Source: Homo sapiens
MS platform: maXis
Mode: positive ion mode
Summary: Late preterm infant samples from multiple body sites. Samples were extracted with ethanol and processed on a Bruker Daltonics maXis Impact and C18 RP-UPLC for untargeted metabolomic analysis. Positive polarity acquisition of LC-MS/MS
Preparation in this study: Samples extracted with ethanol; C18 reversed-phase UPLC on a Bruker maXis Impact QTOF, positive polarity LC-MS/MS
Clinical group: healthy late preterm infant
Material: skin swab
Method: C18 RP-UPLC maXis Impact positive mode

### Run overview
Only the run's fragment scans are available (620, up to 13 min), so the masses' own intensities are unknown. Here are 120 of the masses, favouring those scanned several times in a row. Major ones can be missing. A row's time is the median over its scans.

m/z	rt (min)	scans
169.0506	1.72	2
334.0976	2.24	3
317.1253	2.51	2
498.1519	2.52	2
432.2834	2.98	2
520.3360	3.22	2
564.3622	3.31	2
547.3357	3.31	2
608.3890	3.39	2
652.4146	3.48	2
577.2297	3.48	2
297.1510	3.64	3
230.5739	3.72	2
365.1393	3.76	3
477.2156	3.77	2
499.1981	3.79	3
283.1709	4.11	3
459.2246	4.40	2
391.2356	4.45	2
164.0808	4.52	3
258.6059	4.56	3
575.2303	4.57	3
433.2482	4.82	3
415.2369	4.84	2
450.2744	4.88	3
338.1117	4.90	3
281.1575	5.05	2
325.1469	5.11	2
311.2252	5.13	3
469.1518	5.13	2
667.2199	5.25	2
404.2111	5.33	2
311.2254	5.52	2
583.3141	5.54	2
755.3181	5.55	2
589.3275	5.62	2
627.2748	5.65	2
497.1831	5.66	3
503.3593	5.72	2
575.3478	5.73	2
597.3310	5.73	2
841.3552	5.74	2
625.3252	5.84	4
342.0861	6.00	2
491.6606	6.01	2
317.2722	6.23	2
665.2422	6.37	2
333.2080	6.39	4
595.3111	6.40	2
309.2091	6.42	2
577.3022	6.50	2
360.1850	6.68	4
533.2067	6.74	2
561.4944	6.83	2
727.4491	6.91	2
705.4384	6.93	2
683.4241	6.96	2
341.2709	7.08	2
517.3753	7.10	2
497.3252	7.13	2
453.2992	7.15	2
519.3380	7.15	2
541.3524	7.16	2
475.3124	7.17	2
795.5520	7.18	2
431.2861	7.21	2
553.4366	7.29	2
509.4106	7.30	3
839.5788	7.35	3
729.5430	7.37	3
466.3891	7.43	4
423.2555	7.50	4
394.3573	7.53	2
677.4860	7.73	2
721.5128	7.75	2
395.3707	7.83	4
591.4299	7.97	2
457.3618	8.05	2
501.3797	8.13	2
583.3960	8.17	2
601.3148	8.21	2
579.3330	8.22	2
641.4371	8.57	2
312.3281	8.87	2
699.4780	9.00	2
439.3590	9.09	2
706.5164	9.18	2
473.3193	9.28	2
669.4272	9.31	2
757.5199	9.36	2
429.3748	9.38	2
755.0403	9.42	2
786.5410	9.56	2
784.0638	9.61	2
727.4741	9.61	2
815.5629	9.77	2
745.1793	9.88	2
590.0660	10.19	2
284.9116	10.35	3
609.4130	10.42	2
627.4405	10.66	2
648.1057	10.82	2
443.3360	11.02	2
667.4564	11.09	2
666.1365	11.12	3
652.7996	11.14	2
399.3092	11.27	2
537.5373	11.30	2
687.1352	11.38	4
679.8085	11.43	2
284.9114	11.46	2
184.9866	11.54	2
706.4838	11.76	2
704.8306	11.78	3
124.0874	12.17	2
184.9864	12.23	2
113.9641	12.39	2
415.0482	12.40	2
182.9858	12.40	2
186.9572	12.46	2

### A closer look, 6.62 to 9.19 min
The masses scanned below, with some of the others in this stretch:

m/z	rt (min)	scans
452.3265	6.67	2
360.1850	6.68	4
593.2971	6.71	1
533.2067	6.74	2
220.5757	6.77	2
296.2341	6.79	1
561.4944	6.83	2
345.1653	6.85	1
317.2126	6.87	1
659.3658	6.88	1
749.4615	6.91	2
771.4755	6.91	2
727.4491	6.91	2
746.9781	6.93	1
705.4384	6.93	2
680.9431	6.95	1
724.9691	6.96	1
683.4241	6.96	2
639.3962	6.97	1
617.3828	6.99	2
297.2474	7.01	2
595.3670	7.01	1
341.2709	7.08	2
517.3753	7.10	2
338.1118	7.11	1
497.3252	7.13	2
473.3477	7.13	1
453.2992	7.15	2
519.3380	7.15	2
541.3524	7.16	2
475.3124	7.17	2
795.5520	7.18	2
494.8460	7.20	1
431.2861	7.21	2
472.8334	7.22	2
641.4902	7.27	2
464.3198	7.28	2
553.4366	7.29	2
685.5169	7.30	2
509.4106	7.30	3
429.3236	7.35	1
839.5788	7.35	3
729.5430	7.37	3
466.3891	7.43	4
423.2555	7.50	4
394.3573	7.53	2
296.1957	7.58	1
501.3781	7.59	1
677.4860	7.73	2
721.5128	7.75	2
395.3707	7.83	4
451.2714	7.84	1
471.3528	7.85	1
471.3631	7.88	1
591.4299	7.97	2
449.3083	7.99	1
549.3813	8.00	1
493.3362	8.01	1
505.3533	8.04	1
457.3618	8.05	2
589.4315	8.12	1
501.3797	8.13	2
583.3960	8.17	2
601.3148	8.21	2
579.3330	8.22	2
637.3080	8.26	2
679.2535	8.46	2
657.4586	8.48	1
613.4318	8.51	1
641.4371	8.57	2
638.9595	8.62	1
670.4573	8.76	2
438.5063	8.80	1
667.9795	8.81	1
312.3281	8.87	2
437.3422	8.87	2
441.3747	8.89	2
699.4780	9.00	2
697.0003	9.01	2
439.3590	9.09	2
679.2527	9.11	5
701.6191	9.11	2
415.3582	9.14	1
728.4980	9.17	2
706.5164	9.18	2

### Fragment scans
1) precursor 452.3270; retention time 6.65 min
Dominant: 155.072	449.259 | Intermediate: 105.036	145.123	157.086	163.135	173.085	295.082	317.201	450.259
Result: Likely Bis[2-(2-butoxyethoxy)ethyl] hexandioate, CCCCOCCOCCOC(=O)CCCCC(=O)OCCOCCOCCCC or a close isomer (C22H42O8, [M+NH4]+). A better scan would help confirm this. Estimated probability 0.82.
Peak assignments:
  145.123: C8H17O2+
  155.072: C8H11O3+
  157.086: C8H13O3+
  163.135: C8H19O3+
Chance of each structure for C22H42O8 [M+NH4]+:
  Bis[2-(2-butoxyethoxy)ethyl] hexandioate, CCCCOCCOCCOC(=O)CCCCC(=O)OCCOCCOCCCC, p=0.45
  bis[2-(2-butoxyethoxy)ethyl] 2-propylpropanedioate, CCCCOCCOCCOC(=O)C(CCC)C(=O)OCCOCCOCCCC, p=0.03
  bis[2-(2-butoxyethoxy)ethyl] 3-methylpentanedioate, CCCCOCCOCCOC(=O)CC(C)CC(=O)OCCOCCOCCCC, p=0.03
  something else, p=0.49

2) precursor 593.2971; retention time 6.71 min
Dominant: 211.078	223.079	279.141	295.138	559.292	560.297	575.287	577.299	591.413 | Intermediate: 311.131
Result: Neutral losses: H2O to 575.287. Tentative formulas, best first: C31H45O11+ 0.78; C32H41N4O7+ 0.15. The first would be C31H44O11 as [M+H]+. If C31H45O11+: assigned product ions: 575.287 C31H43O10+, 295.138 C12H23O8+, 211.078 C14H11O2+. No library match.

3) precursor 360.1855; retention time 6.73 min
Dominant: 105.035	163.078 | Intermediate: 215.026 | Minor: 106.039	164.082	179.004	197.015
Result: Best ion formula, uncertain: C20H26NO5+. This ion alone may not settle the call. Some main peaks are unassigned, so the spectrum may be mixed.

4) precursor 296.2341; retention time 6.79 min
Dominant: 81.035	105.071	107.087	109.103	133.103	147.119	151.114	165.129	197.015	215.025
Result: Tentatively the lipid FA 18:3;O (C18H30O3, [M+H]+). The selected precursor is its M+1 isotope peak. Estimated probability 0.62.

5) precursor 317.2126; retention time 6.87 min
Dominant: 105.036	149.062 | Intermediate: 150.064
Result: Best ion formula, uncertain: C18H30NaO3+. This ion alone may not settle the call. Some main peaks are unassigned, so the spectrum may be mixed.

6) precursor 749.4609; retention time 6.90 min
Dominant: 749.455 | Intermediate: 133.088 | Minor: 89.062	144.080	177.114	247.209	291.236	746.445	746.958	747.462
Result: Small ions: 89.062 C4H9O2+. Often a marker: 89.062 (polyethylene glycol unit); isomers are possible. Formula: undetermined. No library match.

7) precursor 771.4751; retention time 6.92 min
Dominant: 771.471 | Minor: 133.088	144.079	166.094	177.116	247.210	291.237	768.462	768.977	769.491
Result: Formula: undetermined. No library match.

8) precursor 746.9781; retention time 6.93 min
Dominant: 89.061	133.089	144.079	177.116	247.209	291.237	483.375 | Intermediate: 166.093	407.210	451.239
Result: Small ions: 89.061 C4H9O2+. Often a marker: 89.061 (polyethylene glycol unit); isomers are possible. Formula: undetermined. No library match.

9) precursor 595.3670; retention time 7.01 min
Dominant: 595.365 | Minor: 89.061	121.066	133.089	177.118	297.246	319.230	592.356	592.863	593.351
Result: Small ions: 89.061 C4H9O2+. Often a marker: 89.061 (polyethylene glycol unit); isomers are possible. Formula: undetermined. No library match.

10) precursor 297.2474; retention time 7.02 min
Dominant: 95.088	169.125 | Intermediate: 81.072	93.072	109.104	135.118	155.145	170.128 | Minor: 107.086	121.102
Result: Small ions: 95.088 C7H11+, 93.072 C7H9+. Formula: undetermined. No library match.

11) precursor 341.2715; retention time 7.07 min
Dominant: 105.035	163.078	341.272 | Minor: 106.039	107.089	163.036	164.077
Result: Tentative formulas, best first: C20H37O4+ 0.20. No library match.

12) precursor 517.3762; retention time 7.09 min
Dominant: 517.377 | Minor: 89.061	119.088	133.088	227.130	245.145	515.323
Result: Best ion formula, uncertain: C26H54NaO8+. This ion alone may not settle the call.

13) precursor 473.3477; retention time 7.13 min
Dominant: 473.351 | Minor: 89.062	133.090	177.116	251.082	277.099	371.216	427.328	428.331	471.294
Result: Best ion formula, uncertain: C26H49O7+. A better scan would help confirm this.

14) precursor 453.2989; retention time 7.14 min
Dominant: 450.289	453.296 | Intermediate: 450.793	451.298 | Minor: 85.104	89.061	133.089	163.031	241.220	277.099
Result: Small ions: 89.061 C4H9O2+. Often a marker: 89.061 (polyethylene glycol unit); isomers are possible. Formula: undetermined. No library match.

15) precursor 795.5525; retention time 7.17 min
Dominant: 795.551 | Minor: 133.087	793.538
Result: Best ion formula, uncertain: C39H80NaO14+. This ion alone may not settle the call.

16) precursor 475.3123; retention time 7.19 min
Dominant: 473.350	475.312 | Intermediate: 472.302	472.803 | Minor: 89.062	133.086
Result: Best ion formula, uncertain: C27H43N2O5+. This spectrum alone may not be enough to confirm it. Some main peaks are unassigned, so the spectrum may be mixed.

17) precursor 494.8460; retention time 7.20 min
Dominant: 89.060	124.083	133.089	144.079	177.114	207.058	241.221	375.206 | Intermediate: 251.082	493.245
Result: Small ions: 89.060 C4H9O2+. Often a marker: 89.060 (polyethylene glycol unit); isomers are possible. Formula: undetermined. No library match.

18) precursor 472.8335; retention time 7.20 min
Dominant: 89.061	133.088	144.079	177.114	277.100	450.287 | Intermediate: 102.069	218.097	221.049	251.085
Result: Small ions: 89.061 C4H9O2+. Often a marker: 89.061 (polyethylene glycol unit); isomers are possible. Formula: undetermined. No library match.

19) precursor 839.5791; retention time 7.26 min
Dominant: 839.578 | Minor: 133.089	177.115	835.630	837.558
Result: Best ion formula, uncertain: C41H84NaO15+. A better scan would help confirm this.

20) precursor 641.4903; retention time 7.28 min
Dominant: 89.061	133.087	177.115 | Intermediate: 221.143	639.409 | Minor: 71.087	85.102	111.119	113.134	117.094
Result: Ion C33H69O11+, likely [M+H]+ of C33H68O11; structure open. A better scan would help confirm this. Estimated probability 0.86.
Peak assignments:
  71.087: C5H11+
  85.102: C6H13+
  89.061: C4H9O2+
  111.119: C8H15+
  113.134: C8H17+
  133.087: C6H13O3+
Chance of each structure for C33H68O11 [M+H]+:
  C13-Alcohol-10-ethoxylate, CCCCCCCCCCCCCOCCOCCOCCOCCOCCOCCOCCOCCOCCOCCO, p=0.27
  something else, p=0.73

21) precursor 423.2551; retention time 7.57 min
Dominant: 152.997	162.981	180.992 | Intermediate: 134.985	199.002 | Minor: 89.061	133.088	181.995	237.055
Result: Best ion formula, uncertain: C20H40O7P+. A better scan would help confirm this. Estimated probability 0.66.
Peak assignments:
  89.061: C4H9O2+
  134.985: C3H4O4P+
  152.997: C3H6O5P+
  162.981: C4H4O5P+
  180.992: C4H6O6P+
  237.055: C8H14O6P+
Chance of each structure for C20H39O7P [M+H]+:
  dibutyl 2-dibutoxyphosphorylbutanedioate, CCCCOC(=O)CC(C(=O)OCCCC)P(=O)(OCCCC)OCCCC, p=0.33
  something else, p=0.67

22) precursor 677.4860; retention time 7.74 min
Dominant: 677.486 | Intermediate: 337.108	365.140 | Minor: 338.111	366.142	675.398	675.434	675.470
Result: Best ion formula, uncertain: C34H70NaO11+. This ion alone may not settle the call.

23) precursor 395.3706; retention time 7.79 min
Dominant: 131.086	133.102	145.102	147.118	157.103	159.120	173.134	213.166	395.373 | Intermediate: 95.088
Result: Formula: undetermined. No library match.

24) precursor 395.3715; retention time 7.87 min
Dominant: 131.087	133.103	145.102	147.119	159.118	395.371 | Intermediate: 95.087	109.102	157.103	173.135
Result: Best ion formula, uncertain: C29H47+. A better scan would help confirm this. Estimated probability 0.80.
Peak assignments:
  95.087: C7H11+
  109.102: C8H13+
  131.087: C10H11+
  133.103: C10H13+
  145.102: C11H13+
  157.103: C12H13+
  159.118: C12H15+
  173.135: C13H17+
  395.371: C29H47+ (precursor)

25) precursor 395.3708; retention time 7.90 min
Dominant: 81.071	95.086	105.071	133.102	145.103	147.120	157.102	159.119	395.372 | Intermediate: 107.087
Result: Ion C29H47+, likely [M+H-2H2O]+ of C29H50O2; structure open. Estimated probability 0.90.
Peak assignments:
  81.071: C6H9+
  95.086: C7H11+
  105.071: C8H9+
  107.087: C8H11+
  133.102: C10H13+
  145.103: C11H13+
  157.102: C12H13+
  159.119: C12H15+
  395.372: C29H47+ (precursor)

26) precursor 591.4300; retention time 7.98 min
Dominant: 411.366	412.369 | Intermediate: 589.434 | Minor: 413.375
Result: Ion C35H59O7+, likely [M+H]+ of C35H58O7; structure open. A better scan would help confirm this. Estimated probability 0.84.
Peak assignments:
  411.366: C29H47O+
Chance of each structure for C35H58O7 [M+H]+:
  CCC(CCC(C)C1CCC2C3C(=O)C=C4CC(OC5OC(CO)C(O)C(O)C5O)CCC4(C)C3CCC12C)C(C)C, p=0.38
  something else, p=0.62

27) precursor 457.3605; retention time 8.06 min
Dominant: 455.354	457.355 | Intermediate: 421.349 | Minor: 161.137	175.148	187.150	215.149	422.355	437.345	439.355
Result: Best ion formula, uncertain: C30H47O3+. The selected precursor is its M+2 isotope peak. Estimated probability 0.67.

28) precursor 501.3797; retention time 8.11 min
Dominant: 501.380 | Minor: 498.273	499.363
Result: Best ion formula, uncertain: C26H54NaO7+. This ion alone may not settle the call.

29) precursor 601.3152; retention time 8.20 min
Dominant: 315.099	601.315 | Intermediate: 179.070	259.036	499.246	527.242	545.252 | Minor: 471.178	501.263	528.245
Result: Ion C28H51NaO10P+, likely [M+Na]+ of C28H51O10P; structure open. A better scan would help confirm this. Estimated probability 0.77.
Peak assignments:
  471.178: C20H33NaO9P+
  527.242: C24H41NaO9P+
  545.252: C24H43NaO10P+
  601.315: C28H51NaO10P+ (precursor)

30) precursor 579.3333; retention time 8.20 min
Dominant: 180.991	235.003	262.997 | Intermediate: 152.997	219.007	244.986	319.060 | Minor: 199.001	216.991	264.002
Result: Comes out with scan 29, and the two masses fit one molecule, C28H51O10P, as [M+Na]+ there and [M+H]+ here. That would make the ion C28H52O10P+.

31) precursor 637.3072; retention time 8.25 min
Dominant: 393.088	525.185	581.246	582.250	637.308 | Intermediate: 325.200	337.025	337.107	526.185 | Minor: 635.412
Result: Neutral losses: C4H8 to 581.246. Tentative formulas, best first: C29H49O15+ 0.31. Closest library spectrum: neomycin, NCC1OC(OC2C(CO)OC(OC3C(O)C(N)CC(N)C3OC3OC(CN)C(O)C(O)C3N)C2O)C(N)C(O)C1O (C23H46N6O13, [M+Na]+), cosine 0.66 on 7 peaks; too weak to name it.

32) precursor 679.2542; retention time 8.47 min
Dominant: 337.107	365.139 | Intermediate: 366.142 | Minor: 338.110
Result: Tentative formulas, best first: C40H39O10+ 0.15. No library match.

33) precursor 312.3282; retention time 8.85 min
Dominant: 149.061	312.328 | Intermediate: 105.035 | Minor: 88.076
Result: Ion formula C20H42NO+; adduct and structure open. A better scan would help confirm this.

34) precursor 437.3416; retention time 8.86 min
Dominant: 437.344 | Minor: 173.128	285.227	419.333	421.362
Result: Ion formula C30H45O2+; adduct and structure open. A better scan would help confirm this.

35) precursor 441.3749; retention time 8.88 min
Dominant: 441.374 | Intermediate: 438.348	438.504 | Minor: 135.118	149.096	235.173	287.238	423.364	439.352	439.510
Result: Ion C30H49O2+, likely [M+H]+ of C30H48O2; structure open. Estimated probability 0.92.
Peak assignments:
  135.118: C10H15+
  149.096: C10H13O+
  287.238: C20H31O+
  423.364: C30H47O+
  441.374: C30H49O2+ (precursor)

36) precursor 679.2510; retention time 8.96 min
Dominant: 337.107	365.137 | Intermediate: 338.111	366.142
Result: Tentative formulas, best first: C29H43O18+ 0.10. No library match.

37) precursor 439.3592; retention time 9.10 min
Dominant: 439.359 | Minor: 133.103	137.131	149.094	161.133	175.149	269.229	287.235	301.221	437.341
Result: Ion formula C30H47O2+; adduct and structure open. A better scan would help confirm this. Estimated probability 0.97.
Peak assignments:
  133.103: C10H13+
  137.131: C10H17+
  161.133: C12H17+
  175.149: C13H19+
  269.229: C20H29+
  287.235: C20H31O+
  439.359: C30H47O2+ (precursor)

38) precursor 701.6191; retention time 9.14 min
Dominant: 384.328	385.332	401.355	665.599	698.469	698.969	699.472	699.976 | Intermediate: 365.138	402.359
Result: Best ion formula, uncertain: C44H81N2O4+. Estimated probability 0.64.
Peak assignments:
  384.328: C26H42NO+
  401.355: C26H45N2O+
  665.599: C44H77N2O2+

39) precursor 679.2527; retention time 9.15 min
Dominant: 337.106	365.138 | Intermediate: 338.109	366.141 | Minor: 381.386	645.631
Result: Tentative formulas, best first: C40H39O10+ 0.35. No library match.

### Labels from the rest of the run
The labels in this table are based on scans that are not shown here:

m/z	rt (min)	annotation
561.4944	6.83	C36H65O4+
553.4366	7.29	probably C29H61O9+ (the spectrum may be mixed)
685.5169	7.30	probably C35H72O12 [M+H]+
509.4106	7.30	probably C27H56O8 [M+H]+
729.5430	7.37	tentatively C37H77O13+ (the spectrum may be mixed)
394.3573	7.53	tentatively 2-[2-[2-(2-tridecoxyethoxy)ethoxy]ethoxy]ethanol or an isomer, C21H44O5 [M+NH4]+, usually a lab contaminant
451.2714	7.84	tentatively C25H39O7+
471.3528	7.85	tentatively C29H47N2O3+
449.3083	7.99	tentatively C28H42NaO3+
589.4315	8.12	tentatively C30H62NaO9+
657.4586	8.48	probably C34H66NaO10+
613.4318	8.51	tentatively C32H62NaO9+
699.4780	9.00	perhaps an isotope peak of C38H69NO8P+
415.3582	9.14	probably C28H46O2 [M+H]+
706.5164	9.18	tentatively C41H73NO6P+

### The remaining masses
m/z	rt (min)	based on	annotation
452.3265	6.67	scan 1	likely Bis[2-(2-butoxyethoxy)ethyl] hexandioate or an isomer, C22H42O8 [M+NH4]+, usually a lab contaminant
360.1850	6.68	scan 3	tentatively C20H26NO5+ (the spectrum may be mixed)
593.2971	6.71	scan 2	unknown
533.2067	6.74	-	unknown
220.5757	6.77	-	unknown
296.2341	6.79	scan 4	perhaps an isotope peak of C18H31O3+
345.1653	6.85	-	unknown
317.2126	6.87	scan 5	tentatively C18H30NaO3+ (the spectrum may be mixed)
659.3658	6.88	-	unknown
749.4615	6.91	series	likely an ethoxylated polymer, one of a series with steps of C2H4O
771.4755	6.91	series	likely an ethoxylated polymer, one of a series with steps of C2H4O
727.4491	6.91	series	likely an ethoxylated polymer, one of a series with steps of C2H4O
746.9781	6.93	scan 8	unknown
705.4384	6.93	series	likely an ethoxylated polymer, one of a series with steps of C2H4O
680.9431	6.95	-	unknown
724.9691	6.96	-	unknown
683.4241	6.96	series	likely an ethoxylated polymer, one of a series with steps of C2H4O
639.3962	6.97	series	likely an ethoxylated polymer, one of a series with steps of C2H4O
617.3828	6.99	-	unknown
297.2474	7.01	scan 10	unknown
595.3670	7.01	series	likely an ethoxylated polymer, one of a series with steps of C2H4O
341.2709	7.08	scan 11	unknown
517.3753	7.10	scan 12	tentatively C26H54NaO8+
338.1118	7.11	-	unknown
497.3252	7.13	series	likely an ethoxylated polymer, one of a series with steps of C2H4O
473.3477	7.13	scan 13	tentatively C26H49O7+
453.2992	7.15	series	likely an ethoxylated polymer, one of a series with steps of C2H4O
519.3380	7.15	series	likely an ethoxylated polymer, one of a series with steps of C2H4O
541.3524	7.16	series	likely an ethoxylated polymer, one of a series with steps of C2H4O
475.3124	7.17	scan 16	tentatively C27H43N2O5+ (the spectrum may be mixed)
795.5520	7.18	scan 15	tentatively C39H80NaO14+
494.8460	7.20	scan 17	unknown
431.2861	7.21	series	likely an ethoxylated polymer, one of a series with steps of C2H4O
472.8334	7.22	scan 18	unknown
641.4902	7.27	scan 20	probably C33H68O11 [M+H]+
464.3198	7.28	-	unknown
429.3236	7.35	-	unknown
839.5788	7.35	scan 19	tentatively C41H84NaO15+
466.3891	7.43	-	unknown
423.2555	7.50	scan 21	tentatively C20H40O7P+
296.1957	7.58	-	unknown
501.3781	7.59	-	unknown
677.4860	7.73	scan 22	tentatively C34H70NaO11+
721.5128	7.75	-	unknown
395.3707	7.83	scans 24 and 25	probably C29H50O2 [M+H-2H2O]+
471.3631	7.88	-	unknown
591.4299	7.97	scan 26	probably C35H58O7 [M+H]+
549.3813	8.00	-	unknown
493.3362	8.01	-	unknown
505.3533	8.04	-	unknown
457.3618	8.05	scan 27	perhaps an isotope peak of C30H47O3+
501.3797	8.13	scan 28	tentatively C26H54NaO7+
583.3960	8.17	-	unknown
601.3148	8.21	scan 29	probably C28H51O10P [M+Na]+
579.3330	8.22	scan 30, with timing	probably [M+H]+ of the molecule that gives 601.3148 (C28H51O10P)
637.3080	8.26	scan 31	unknown
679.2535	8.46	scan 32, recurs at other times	unknown (perhaps background, or a peak's tail)
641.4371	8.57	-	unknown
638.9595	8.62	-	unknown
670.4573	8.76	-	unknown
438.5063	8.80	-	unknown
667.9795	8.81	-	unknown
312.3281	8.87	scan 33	probably C20H42NO+
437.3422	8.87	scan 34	probably C30H45O2+
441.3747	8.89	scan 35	probably C30H48O2 [M+H]+
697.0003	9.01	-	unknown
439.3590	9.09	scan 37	probably C30H47O2+
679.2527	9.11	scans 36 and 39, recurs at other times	unknown (perhaps background, or a peak's tail)
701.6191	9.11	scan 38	tentatively C44H81N2O4+
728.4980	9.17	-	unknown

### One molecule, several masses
- At 8.21 min, 2 masses probably come from one molecule, C28H51O10P: 601.3148 [M+Na]+ and 579.3330 [M+H]+.